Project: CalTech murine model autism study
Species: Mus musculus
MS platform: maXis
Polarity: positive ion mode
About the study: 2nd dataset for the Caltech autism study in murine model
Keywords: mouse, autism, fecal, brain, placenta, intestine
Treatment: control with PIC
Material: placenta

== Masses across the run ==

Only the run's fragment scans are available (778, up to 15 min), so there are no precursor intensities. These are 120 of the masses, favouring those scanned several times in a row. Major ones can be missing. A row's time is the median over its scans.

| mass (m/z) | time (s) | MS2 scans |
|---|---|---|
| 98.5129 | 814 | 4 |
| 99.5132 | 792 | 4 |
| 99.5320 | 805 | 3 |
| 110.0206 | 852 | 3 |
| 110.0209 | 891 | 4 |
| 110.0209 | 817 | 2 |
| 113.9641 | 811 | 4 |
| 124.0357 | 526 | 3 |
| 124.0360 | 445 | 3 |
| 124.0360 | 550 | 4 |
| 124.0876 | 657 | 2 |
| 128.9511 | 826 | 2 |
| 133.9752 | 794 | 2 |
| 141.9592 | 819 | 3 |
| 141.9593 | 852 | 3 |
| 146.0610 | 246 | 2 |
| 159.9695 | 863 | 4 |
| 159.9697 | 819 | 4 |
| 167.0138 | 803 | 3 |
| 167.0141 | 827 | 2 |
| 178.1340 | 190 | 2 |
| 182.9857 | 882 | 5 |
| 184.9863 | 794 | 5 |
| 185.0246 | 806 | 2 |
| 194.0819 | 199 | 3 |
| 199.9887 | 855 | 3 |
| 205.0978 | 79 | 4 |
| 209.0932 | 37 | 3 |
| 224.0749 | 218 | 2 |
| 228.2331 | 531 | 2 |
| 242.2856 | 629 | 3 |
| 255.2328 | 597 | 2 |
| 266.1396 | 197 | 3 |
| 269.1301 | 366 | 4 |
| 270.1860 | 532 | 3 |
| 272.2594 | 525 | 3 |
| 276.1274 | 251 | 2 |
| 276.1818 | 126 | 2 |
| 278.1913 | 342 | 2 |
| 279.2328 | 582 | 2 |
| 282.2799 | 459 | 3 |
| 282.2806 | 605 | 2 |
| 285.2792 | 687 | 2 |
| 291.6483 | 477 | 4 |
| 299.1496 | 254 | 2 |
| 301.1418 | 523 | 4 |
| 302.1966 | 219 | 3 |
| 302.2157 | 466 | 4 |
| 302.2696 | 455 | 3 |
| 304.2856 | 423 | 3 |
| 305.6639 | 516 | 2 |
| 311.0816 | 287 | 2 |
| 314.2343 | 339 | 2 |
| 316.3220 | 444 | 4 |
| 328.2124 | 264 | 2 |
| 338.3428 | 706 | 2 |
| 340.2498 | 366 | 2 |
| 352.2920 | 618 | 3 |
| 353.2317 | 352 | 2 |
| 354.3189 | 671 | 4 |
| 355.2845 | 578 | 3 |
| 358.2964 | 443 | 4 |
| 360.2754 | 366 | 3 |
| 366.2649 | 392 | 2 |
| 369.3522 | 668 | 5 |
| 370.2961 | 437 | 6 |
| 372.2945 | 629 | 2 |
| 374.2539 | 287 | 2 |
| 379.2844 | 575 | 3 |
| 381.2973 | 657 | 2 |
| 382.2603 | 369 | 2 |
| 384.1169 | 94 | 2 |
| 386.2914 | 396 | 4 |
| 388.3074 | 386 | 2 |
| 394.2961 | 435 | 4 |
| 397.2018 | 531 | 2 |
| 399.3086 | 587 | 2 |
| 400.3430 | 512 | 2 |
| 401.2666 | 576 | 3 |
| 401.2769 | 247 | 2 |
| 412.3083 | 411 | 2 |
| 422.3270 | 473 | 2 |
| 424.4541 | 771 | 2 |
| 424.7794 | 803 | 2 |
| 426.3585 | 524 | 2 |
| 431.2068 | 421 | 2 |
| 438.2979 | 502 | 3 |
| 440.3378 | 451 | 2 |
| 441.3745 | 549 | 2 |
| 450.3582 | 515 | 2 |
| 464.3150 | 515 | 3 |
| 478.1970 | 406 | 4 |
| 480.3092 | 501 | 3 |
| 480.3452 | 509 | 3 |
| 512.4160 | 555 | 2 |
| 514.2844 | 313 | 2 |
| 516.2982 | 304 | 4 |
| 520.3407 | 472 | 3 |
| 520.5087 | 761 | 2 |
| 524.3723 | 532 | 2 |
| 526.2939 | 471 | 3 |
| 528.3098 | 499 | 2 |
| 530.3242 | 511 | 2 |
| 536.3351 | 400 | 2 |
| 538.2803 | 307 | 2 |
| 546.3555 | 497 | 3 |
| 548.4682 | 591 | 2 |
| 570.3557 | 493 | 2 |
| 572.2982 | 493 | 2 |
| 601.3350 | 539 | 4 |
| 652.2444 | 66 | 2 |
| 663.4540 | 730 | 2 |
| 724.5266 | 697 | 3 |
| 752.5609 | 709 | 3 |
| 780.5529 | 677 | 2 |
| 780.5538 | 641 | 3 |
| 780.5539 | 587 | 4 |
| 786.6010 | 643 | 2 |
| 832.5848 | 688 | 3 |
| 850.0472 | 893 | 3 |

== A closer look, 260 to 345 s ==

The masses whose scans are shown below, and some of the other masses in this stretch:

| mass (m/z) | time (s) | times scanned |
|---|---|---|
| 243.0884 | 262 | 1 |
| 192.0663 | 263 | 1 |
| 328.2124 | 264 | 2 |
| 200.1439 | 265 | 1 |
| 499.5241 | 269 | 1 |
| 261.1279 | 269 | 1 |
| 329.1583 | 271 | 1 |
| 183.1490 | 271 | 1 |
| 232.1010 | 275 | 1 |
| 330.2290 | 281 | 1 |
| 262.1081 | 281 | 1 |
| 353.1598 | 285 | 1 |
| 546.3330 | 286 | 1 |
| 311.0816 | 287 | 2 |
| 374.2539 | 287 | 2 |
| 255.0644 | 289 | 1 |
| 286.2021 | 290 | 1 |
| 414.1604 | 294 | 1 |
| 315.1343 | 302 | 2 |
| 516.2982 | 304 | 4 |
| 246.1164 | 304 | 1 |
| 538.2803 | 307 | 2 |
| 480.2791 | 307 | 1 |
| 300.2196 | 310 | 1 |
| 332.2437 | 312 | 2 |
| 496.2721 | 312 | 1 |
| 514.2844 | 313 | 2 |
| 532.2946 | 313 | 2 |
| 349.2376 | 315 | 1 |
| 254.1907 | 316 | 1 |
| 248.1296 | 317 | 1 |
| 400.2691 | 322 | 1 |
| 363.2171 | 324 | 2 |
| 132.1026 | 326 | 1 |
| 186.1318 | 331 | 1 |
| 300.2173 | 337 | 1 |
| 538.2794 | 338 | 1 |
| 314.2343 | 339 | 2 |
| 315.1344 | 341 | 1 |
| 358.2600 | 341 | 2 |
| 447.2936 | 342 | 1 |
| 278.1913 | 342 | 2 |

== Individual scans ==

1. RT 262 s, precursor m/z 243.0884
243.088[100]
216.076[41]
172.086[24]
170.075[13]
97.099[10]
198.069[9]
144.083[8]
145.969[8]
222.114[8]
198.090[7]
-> Tentatively lumichrome, Cc1cc2nc3[nH]c(=O)[nH]c(=O)c3nc2cc1C (C12H10N4O2, [M+H]+).

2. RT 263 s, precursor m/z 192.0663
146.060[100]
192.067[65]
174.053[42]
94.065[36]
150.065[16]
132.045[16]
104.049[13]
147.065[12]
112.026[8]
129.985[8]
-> Likely (2-oxo-2,3-dihydro-1H-indol-3-yl)acetic acid, O=C(O)CC1C(O)=Nc2ccccc21 (C10H9NO3, [M+H]+). This scan alone may not settle the call.
Ranked candidates for C10H9NO3 [M+H]+: (2-oxo-2,3-dihydro-1H-indol-3-yl)acetic acid, O=C(O)CC1C(O)=Nc2ccccc21, p=0.72; 4-hydroxy-1,2-dihydroquinoline-2-carboxylic acid, O=C(O)C1C=C(O)c2ccccc2N1, p=0.03; none of these, p=0.25
Fragment ions: m/z 192.067 C10H10NO3+ (precursor); m/z 146.060 C9H8NO+; m/z 132.045 C8H6NO+; m/z 104.049 C7H6N+; m/z 94.065 C6H8N+

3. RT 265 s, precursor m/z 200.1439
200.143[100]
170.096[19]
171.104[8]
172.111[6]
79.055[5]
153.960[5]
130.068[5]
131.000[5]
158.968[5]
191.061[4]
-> The ion is C14H18N+.
Ranked candidates for C14H17N [M+H]+: 2,4-dimethyl-8-propylquinoline, CCCc1cccc2c(C)cc(C)nc12, p=0.17; 8-ethyl-2,3,4-trimethylquinoline, CCc1cccc2c(C)c(C)c(C)nc12, p=0.07; none of these, p=0.76
Fragment ions: m/z 200.143 C14H18N+ (precursor); m/z 171.104 C12H13N+•; m/z 170.096 C12H12N+; m/z 79.055 C6H7+

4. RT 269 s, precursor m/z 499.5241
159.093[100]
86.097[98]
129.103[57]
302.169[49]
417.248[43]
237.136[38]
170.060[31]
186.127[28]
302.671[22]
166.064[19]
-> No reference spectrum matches. Formula: undetermined. Fragments with one fitting formula: 86.097 C5H12N+. Commonly read as 86.097 (leucine or isoleucine immonium), though other structures fit.

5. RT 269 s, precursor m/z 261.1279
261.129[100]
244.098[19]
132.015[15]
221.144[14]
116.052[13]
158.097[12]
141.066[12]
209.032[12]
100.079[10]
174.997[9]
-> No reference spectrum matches. Formula: undetermined. Fragments with one fitting formula: 141.066 C6H9N2O2+.

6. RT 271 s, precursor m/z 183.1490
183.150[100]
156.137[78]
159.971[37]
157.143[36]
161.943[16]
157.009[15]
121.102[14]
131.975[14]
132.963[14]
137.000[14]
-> The ion is C10H19N2O+. This scan alone may not settle the call.

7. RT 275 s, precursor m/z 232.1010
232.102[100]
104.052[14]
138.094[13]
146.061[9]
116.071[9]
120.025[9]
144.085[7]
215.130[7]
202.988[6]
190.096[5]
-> Best ion formula, uncertain: C10H18NO3S+. This scan alone may not settle the call.

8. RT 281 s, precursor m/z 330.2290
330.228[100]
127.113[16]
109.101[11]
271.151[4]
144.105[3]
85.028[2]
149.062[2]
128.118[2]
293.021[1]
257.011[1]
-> Best ion formula, uncertain: C17H32NO5+. This scan alone may not settle the call.
Fragment ions: m/z 330.228 C17H32NO5+ (precursor); m/z 127.113 C8H15O+; m/z 109.101 C8H13+; m/z 85.028 C4H5O2+

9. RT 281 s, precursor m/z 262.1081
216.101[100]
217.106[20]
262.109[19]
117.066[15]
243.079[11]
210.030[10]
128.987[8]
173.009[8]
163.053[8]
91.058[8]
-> The ion is C14H16NO4+.

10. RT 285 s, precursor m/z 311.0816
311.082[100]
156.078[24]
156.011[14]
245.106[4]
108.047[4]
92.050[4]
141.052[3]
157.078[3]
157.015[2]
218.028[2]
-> The ion is C12H15N4O4S+.
Fragment ions: m/z 311.082 C12H15N4O4S+ (precursor); m/z 218.028 C11H8NO2S+; m/z 157.078 C10H9N2+; m/z 156.078 C6H10N3O2+; m/z 156.011 C6H6NO2S+; m/z 92.050 C6H6N+

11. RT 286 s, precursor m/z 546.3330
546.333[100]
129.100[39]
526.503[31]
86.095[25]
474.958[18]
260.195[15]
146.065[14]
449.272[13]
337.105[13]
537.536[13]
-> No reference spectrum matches. Formula: undetermined.

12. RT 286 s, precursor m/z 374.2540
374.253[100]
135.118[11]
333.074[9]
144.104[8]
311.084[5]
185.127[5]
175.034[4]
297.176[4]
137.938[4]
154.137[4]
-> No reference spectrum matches. Formula: undetermined. Fragments with one fitting formula: 135.118 C10H15+.

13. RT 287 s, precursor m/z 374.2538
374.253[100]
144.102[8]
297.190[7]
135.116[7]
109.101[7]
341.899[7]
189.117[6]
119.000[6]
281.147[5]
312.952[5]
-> Lipid: CAR 12:1;O2 (C19H35NO6, [M+H]+). The places of the oxygens and of any double bond are not determined.
Fragment ions: m/z 374.253 C19H36NO6+ (precursor); m/z 144.102 C7H14NO2+; m/z 109.101 C8H13+

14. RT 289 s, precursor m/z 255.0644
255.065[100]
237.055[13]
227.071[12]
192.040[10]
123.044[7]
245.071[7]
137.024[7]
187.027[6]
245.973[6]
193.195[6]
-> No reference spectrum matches. Candidate ion formulas, none certain: C7H15N2O6S+ 0.37. Neutral losses: H2O to 237.055, CO to 227.071.

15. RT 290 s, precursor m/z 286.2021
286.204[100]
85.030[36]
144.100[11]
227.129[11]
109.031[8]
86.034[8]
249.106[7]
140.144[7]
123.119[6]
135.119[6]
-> Best ion formula, uncertain: C15H28NO4+.

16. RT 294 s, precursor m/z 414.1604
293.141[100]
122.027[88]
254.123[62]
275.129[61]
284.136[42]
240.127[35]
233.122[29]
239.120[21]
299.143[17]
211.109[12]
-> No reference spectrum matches. Formula: undetermined.

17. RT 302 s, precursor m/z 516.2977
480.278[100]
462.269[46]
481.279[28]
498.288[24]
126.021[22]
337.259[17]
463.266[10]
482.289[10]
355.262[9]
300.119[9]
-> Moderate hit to taurohyocholic acid, CC(CCC(=O)NCCS(=O)(=O)O)C1CCC2C3C(O)C(O)C4CC(O)CCC4(C)C3CCC12C; C26H45NO7S as [M+H]+. The formula is firmer than the structure.
Fragment ions: m/z 498.288 C26H44NO6S+; m/z 480.278 C26H42NO5S+; m/z 462.269 C26H40NO4S+; m/z 355.262 C24H35O2+

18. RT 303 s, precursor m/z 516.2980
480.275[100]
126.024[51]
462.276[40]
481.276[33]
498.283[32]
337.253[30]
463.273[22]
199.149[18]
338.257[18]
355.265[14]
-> The ion is C26H46NO7S+. This scan alone may not settle the call.

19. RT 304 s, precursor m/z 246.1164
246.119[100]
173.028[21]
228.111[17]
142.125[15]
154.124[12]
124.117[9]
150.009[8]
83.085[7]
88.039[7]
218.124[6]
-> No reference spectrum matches. Formula: undetermined. Fragments with one fitting formula: 88.039 C3H6NO2+, 83.085 C6H11+.

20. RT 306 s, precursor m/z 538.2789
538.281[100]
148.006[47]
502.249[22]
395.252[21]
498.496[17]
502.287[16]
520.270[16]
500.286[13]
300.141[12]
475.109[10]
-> Comes out with scan 17, and the two masses fit one molecule, C26H45NO7S, as [M+H]+ there and [M+Na]+ here. So this ion is probably C26H45NNaO7S+.

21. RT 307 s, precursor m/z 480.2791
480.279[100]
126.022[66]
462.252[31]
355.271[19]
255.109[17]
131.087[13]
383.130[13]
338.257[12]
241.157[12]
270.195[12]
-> Appears at about the same time as scan 17, and the two masses fit one molecule, C26H45NO7S, as [M+H]+ there and [M+H-2H2O]+ here. So this ion is probably C26H42NO5S+.
Fragment ions: m/z 480.279 C26H42NO5S+ (precursor); m/z 255.109 C16H17NS+•; m/z 131.087 C10H11+; m/z 126.022 C2H8NO3S+

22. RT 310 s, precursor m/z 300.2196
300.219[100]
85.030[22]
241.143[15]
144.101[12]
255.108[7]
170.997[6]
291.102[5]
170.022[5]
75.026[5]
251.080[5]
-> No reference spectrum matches. Formula: undetermined. Fragments with one fitting formula: 85.030 C4H5O2+.

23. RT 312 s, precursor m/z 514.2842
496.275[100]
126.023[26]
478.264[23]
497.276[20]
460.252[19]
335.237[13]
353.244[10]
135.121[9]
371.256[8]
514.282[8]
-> C26H44NO7S+; most likely C26H43NO7S as [M+H]+. No structure assigned.
Ranked candidates for C26H43NO7S [M+H]+: CC(CCC(=O)NCCS(=O)(=O)O)C1CCC2C3C(=O)C(O)C4CC(O)CCC4(C)C3CCC12C (in silico), p=0.11; 7-oxo-taurodeoxycholate, CC(CCC(=O)NCCS(=O)(=O)O)C1CCC2C3C(=O)CC4CC(O)CCC4(C)C3CC(O)C12C, p=0.09; none of these, p=0.80
Fragment ions: m/z 514.282 C26H44NO7S+ (precursor); m/z 496.275 C26H42NO6S+; m/z 478.264 C26H40NO5S+; m/z 460.252 C26H38NO4S+; m/z 335.237 C24H31O+; m/z 126.023 C2H8NO3S+

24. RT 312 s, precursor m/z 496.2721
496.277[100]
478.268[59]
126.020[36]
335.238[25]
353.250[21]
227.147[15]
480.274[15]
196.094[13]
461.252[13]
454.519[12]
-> Best ion formula, uncertain: C26H42NO6S+. This scan alone may not settle the call.

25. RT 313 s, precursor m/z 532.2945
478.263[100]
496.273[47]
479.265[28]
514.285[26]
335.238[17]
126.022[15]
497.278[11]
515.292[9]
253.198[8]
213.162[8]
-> Tentatively CC(CC(O)C(=O)NCCS(=O)(=O)O)C1CCC2C3C(O)CC4CC(O)CCC4(C)C3CC(O)C12C or a related isomer (C26H45NO8S, [M+H]+).
Ranked candidates for C26H45NO8S [M+H]+: CC(CC(O)C(=O)NCCS(=O)(=O)O)C1CCC2C3C(O)CC4CC(O)CCC4(C)C3CC(O)C12C, p=0.18; CC(CC(O)C(=O)NCCS(=O)(=O)O)C1CC(O)C2C3C(O)CC4CC(O)CCC4(C)C3CCC12C, p=0.03; none of these, p=0.79
Fragment ions: m/z 514.285 C26H44NO7S+; m/z 496.273 C26H42NO6S+; m/z 478.263 C26H40NO5S+; m/z 335.238 C24H31O+; m/z 253.198 C16H29S+; m/z 126.022 C2H8NO3S+

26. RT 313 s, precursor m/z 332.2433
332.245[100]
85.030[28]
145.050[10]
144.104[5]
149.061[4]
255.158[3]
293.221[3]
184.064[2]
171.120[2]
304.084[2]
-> The ion is C17H34NO5+. This scan alone may not settle the call.

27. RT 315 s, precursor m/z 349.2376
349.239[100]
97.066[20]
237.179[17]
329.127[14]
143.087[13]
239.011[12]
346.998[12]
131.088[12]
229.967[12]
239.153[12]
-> Best ion formula, uncertain: C21H33O4+.

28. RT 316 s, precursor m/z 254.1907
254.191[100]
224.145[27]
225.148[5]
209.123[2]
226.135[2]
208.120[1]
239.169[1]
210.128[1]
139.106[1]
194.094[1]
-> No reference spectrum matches. Candidate ion formulas, none certain: C18H24N+ 0.61. If right, neutral C18H23N, [M+H]+. If C18H24N+: peaks explained: 224.145 C16H18N+, 210.128 C15H16N+.

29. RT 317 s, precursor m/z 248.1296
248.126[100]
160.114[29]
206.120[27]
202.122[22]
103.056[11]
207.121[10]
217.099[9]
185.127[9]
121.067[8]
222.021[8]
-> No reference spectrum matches. Formula: undetermined. Neutral losses: C2H2O to 206.120.

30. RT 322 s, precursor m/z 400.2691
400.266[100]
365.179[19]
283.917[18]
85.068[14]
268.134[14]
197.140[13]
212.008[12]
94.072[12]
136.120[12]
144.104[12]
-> Lipid: CAR 14:2;O2 (C21H37NO6, [M+H]+).

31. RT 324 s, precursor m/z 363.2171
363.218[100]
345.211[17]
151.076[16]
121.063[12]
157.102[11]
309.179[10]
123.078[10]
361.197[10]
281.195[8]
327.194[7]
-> C21H31O5+; most likely C21H30O5 as [M+H]+. No structure assigned.

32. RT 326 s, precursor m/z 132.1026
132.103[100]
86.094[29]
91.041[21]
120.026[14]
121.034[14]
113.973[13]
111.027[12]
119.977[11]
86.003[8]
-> Best ion formula, uncertain: C6H14NO2+.

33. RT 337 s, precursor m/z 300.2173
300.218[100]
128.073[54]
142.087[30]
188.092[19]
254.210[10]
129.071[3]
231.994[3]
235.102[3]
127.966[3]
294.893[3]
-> The ion is C16H30NO4+. This scan alone may not settle the call.

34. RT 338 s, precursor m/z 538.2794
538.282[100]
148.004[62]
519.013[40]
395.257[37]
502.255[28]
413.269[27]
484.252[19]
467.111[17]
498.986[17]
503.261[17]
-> The ion is C26H45NNaO7S+. This scan alone may not settle the call.

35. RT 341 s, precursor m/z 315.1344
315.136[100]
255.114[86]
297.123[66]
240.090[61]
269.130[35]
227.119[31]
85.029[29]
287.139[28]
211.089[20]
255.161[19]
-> C17H19N2O4+; most likely C17H18N2O4 as [M+H]+. No structure assigned.
Ranked candidates for C17H18N2O4 [M+H]+: C=CC1=C(C)C(=Cc2[nH]c(C=O)c(CCC(=O)O)c2C)NC1=O, p=0.07; C=CC1=C(C)C(=O)NC1=Cc1[nH]c(C=O)c(CCC(=O)O)c1C, p=0.06; none of these, p=0.87
Fragment ions: m/z 315.136 C17H19N2O4+ (precursor); m/z 287.139 C16H19N2O3+; m/z 269.130 C16H17N2O2+; m/z 255.114 C15H15N2O2+; m/z 240.090 C14H12N2O2+•; m/z 227.119 C14H15N2O+; m/z 85.029 C4H5O2+

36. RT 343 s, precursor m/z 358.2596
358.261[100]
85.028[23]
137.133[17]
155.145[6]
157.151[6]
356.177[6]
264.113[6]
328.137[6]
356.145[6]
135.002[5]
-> Best ion formula, uncertain: C19H36NO5+.

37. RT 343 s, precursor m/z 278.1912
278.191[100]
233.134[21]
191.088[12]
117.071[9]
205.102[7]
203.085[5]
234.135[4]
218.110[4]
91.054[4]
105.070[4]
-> The ion is C20H24N+. Class: Dibenzocycloheptenes.
Fragment ions: m/z 278.191 C20H24N+ (precursor); m/z 233.134 C18H17+; m/z 218.110 C17H14+•; m/z 205.102 C16H13+; m/z 117.071 C9H9+; m/z 105.070 C8H9+; m/z 91.054 C7H7+

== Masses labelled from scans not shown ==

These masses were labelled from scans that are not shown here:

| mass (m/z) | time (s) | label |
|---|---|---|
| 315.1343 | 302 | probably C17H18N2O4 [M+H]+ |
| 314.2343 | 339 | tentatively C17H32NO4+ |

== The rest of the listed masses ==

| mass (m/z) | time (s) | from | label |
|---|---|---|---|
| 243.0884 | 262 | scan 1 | tentatively lumichrome, C12H10N4O2 [M+H]+ |
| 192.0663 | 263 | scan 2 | likely (2-oxo-2,3-dihydro-1H-indol-3-yl)acetic acid, C10H9NO3 [M+H]+ |
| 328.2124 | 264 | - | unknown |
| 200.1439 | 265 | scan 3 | C14H18N+ |
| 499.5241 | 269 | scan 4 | unknown |
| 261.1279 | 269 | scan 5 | unknown |
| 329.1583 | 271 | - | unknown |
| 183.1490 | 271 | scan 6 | probably C10H19N2O+ |
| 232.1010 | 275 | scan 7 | tentatively C10H18NO3S+ |
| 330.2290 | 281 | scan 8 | tentatively C17H32NO5+ |
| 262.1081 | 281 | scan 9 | probably C14H16NO4+ |
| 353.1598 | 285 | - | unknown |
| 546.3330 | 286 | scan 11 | unknown |
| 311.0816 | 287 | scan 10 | C12H15N4O4S+ |
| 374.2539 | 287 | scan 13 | CAR 12:1;O2, C19H35NO6 [M+H]+ |
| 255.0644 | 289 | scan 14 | unknown |
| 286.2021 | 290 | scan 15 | tentatively C15H28NO4+ |
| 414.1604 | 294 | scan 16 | unknown |
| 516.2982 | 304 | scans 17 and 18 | tentatively taurohyocholic acid or an isomer, C26H45NO7S [M+H]+ |
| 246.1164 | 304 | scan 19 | unknown |
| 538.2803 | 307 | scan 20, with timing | probably [M+Na]+ of the molecule that gives 516.2982 (tentatively taurohyocholic acid or an isomer) |
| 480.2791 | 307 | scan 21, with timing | probably [M+H-2H2O]+ of the molecule that gives 516.2982 (tentatively taurohyocholic acid or an isomer) |
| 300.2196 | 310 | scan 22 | unknown |
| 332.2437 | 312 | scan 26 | probably C17H34NO5+ |
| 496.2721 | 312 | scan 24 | tentatively C26H42NO6S+ |
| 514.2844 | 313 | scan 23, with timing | probably [M+H-H2O]+ of the molecule that gives 532.2946 (C26H45NO8S) |
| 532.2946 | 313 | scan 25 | tentatively CC(CC(O)C(=O)NCCS(=O)(=O)O)C1CCC2C3C(O)CC4CC(O)CCC4(C)C3CC(O)C12C or an isomer, C26H45NO8S [M+H]+ |
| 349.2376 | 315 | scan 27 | tentatively C21H33O4+ |
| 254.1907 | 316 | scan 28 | unknown |
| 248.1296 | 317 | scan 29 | unknown |
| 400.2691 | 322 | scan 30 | CAR 14:2;O2, C21H37NO6 [M+H]+ |
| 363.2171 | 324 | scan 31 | probably C21H30O5 [M+H]+ |
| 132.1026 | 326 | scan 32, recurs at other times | tentatively C6H14NO2+ (perhaps background, or a peak's tail) |
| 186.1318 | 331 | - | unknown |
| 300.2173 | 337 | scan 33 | probably C16H30NO4+ |
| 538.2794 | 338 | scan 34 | probably C26H45NNaO7S+ |
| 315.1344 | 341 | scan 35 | probably C17H18N2O4 [M+H]+ |
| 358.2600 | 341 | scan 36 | tentatively C19H36NO5+ |
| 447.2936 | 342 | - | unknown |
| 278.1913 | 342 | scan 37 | C20H24N+ |

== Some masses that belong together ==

- At 304 s, 3 masses probably come from one molecule, tentatively taurohyocholic acid or an isomer (C26H45NO7S): 516.2982 [M+H]+, 538.2803 [M+Na]+ and 480.2791 [M+H-2H2O]+.
- At 313 s, 2 masses probably come from one molecule, tentatively CC(CC(O)C(=O)NCCS(=O)(=O)O)C1CCC2C3C(O)CC4CC(O)CCC4(C)C3CC(O)C12C or an isomer (C26H45NO8S): 532.2946 [M+H]+ and 514.2844 [M+H-H2O]+.